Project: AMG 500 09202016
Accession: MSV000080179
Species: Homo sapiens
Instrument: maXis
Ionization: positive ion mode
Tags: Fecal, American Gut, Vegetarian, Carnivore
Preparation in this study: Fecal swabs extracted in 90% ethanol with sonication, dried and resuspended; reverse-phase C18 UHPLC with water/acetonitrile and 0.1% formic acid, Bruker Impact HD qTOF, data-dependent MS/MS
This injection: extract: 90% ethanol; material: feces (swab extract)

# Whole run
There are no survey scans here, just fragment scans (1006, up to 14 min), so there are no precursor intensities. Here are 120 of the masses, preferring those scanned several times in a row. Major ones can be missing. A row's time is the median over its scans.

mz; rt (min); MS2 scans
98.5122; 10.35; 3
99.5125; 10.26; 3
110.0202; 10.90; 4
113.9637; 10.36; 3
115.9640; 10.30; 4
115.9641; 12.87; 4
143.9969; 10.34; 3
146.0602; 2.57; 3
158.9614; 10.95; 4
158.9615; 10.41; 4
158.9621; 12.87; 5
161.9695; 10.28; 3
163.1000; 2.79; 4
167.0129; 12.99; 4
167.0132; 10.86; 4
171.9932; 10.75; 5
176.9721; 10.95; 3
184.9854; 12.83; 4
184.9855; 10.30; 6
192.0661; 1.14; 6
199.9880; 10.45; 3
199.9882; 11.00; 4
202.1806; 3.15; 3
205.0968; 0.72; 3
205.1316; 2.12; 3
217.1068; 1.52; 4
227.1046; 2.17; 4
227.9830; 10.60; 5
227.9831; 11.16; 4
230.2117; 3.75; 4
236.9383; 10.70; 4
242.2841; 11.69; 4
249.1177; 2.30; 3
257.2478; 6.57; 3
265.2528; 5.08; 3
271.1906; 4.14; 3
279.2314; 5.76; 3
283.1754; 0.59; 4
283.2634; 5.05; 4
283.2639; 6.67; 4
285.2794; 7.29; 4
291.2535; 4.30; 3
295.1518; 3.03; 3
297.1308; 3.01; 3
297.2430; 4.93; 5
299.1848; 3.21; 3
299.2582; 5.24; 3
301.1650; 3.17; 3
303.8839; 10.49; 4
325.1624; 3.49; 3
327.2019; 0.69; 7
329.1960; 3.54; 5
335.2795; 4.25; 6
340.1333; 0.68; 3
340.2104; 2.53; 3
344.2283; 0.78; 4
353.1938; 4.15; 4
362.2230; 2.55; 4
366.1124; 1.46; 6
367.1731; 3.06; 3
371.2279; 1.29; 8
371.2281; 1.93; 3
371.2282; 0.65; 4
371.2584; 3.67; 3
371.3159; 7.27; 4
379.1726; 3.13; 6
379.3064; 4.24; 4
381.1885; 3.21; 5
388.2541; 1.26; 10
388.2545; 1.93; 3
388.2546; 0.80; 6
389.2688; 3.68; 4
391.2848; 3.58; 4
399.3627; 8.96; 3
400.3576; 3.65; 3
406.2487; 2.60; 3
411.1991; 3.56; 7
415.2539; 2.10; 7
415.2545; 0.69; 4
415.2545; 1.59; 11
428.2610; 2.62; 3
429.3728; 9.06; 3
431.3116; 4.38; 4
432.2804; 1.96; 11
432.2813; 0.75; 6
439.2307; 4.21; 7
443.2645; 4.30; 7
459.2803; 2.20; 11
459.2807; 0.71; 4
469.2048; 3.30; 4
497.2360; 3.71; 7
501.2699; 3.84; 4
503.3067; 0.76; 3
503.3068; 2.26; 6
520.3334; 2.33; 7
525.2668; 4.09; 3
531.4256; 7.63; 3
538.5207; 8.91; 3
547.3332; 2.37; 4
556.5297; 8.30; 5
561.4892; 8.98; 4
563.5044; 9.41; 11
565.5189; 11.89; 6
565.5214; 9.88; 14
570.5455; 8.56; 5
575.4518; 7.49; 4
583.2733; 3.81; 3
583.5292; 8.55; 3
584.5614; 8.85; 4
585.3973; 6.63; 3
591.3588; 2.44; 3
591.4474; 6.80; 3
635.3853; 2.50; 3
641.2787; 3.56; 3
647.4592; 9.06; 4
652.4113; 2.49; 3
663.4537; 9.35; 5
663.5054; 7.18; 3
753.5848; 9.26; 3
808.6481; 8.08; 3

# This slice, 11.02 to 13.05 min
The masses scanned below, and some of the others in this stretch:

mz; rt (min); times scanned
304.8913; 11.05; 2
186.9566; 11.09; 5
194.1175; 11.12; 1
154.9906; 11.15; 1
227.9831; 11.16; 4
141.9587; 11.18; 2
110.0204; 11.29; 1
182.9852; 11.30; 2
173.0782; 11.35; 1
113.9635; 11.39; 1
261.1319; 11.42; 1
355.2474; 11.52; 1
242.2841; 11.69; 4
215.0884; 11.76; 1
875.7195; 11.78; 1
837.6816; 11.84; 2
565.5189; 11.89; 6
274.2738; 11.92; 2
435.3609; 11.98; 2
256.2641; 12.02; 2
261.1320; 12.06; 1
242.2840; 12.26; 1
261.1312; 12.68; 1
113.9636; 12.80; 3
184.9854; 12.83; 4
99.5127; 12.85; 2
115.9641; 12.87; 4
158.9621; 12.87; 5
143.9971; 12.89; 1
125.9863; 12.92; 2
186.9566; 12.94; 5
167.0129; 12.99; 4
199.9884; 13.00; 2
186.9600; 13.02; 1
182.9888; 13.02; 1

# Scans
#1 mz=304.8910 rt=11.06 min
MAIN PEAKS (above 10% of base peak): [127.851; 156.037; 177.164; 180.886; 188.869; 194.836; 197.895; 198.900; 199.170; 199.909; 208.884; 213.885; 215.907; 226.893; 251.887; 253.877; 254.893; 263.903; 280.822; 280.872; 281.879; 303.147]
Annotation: Likely inorganic or metal-containing ion.

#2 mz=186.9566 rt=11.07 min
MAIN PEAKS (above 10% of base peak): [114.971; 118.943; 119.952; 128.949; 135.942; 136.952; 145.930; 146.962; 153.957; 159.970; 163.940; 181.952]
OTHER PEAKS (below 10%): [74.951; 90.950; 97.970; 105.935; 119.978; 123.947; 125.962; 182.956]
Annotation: Likely inorganic or metal-containing ion.

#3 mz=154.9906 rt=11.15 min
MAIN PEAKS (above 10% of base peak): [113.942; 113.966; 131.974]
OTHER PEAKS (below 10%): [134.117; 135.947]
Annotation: Likely inorganic or metal-containing ion.

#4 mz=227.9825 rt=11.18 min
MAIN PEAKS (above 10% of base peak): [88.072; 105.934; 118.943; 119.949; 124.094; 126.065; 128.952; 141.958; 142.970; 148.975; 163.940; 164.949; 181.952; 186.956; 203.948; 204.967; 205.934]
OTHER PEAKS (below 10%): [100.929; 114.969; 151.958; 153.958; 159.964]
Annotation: Likely inorganic or metal-containing ion.

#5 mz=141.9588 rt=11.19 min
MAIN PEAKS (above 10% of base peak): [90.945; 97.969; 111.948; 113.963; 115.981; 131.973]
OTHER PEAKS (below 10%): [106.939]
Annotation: Likely inorganic or metal-containing ion.

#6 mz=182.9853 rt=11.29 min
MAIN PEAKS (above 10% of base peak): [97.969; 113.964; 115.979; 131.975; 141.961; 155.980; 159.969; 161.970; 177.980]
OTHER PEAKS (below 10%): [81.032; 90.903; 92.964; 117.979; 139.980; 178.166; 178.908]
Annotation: Likely inorganic or metal-containing ion.

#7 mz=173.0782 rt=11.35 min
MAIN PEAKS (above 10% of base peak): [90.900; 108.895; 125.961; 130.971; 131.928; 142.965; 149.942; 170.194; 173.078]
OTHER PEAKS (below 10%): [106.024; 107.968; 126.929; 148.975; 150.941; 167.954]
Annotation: Likely inorganic or metal-containing ion.

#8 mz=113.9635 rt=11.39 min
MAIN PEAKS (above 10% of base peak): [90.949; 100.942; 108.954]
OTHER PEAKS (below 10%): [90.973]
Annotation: Reads as iron adduct ion (FeC2H4NO+).

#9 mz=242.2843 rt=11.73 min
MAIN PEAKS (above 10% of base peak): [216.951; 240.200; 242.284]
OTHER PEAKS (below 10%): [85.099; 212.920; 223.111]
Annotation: Composition C16H36N+; not identified further.

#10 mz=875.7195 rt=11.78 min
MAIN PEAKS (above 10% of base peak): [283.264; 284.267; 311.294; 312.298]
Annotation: [M+H]+ of C50H98O11; a weak lead is CCCCCCCCCCCCCCCCCC(=O)OCCOCCOCCOCCOCCOCCOCCOCCOC(=O)CCCCCCCCCCCCCCC or something close to it.
Ranked candidates for C50H98O11 [M+H]+: CCCCCCCCCCCCCCCCCC(=O)OCCOCCOCCOCCOCCOCCOCCOCCOC(=O)CCCCCCCCCCCCCCC: 0.40 | other: 0.60
Peak formulas, by exact mass: m/z 283.264 C18H35O2+ | m/z 311.294 C20H39O2+

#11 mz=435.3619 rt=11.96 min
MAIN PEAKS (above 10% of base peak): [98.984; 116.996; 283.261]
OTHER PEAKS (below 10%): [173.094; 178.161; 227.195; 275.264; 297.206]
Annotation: [M+H]+ of C24H51O4P; best candidate, uncertain: Tris(2-ethylhexyl)phosphate, CCCCC(CC)COP(=O)(OCC(CC)CCCC)OCC(CC)CCCC. A better scan would help confirm this.
Ranked candidates for C24H51O4P [M+H]+: Tris(2-ethylhexyl)phosphate, CCCCC(CC)COP(=O)(OCC(CC)CCCC)OCC(CC)CCCC: 0.51 | trioctyl phosphate, CCCCCCCCOP(=O)(OCCCCCCCC)OCCCCCCCC: 0.03 | didodecyl hydrogen phosphate, CCCCCCCCCCCCOP(=O)(O)OCCCCCCCCCCCC: 0.03 | other: 0.43
Peak formulas, by exact mass: m/z 98.984 H4O4P+

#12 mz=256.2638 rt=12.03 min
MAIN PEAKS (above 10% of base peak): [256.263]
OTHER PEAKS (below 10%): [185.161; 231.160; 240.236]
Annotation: Tentative composition C16H34NO+.

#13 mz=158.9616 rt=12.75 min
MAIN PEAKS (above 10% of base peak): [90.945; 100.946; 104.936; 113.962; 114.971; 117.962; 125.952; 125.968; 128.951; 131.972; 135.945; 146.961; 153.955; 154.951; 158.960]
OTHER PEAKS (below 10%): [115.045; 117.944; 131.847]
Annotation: Likely salt cluster ion.

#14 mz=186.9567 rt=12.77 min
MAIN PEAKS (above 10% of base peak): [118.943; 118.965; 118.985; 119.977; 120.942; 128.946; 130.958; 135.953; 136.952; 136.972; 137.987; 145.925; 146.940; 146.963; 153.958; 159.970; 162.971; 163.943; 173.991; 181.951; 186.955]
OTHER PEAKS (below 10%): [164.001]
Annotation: Likely inorganic or metal-containing ion.

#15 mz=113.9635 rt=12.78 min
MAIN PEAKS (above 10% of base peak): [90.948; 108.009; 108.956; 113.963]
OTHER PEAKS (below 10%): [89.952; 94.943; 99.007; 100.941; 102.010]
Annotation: Likely inorganic or metal-containing ion.

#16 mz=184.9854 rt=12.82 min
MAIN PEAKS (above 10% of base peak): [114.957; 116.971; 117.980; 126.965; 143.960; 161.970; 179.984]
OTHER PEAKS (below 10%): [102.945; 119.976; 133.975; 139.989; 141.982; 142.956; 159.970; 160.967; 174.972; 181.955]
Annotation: Likely inorganic or metal-containing ion.

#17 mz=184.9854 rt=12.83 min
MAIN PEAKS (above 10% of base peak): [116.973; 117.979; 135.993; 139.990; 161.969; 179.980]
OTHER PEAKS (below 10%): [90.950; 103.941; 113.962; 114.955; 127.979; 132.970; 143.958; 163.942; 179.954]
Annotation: Likely inorganic or metal-containing ion.

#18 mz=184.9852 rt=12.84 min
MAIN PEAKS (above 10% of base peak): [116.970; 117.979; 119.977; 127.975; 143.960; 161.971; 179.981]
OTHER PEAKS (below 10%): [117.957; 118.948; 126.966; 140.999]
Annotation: Likely inorganic or metal-containing ion.

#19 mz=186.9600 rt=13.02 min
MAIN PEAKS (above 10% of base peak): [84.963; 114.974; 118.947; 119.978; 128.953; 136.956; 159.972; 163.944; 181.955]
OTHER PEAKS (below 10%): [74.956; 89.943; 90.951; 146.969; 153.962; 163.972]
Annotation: Likely inorganic or metal-containing ion.

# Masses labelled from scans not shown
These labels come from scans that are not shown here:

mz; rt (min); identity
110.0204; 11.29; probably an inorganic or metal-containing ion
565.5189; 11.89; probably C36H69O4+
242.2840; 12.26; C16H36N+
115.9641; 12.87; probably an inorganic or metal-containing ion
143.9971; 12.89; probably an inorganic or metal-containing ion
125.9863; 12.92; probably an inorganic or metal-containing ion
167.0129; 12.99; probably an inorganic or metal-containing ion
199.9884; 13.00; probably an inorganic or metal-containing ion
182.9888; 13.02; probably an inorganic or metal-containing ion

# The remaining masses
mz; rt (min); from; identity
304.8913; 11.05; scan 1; probably an inorganic or metal-containing ion
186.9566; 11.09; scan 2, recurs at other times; probably an inorganic or metal-containing ion (perhaps background, or a peak's tail)
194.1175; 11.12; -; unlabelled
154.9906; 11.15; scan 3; probably an inorganic or metal-containing ion
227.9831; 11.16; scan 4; probably an inorganic or metal-containing ion
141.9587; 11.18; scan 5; probably an inorganic or metal-containing ion
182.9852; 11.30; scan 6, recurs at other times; probably an inorganic or metal-containing ion (perhaps background, or a peak's tail)
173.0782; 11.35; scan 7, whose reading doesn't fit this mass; unlabelled
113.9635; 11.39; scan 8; probably an iron adduct ion
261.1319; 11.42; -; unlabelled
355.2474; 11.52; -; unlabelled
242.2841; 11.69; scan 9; probably C16H36N+
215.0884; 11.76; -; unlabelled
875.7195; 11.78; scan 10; tentatively CCCCCCCCCCCCCCCCCC(=O)OCCOCCOCCOCCOCCOCCOCCOCCOC(=O)CCCCCCCCCCCCCCC or an isomer, C50H98O11 [M+H]+, usually a lab contaminant
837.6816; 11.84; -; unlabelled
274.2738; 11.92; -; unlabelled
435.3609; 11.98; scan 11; tentatively Tris(2-ethylhexyl)phosphate, C24H51O4P [M+H]+, usually a lab contaminant
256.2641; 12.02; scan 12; tentatively C16H34NO+
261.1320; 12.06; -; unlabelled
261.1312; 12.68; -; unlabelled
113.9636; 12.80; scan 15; probably an inorganic or metal-containing ion
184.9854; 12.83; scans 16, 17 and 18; probably an inorganic or metal-containing ion
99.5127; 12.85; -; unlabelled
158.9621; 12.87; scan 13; probably a salt cluster ion
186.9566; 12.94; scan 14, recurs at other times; probably an inorganic or metal-containing ion (perhaps background, or a peak's tail)
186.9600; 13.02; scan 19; probably an inorganic or metal-containing ion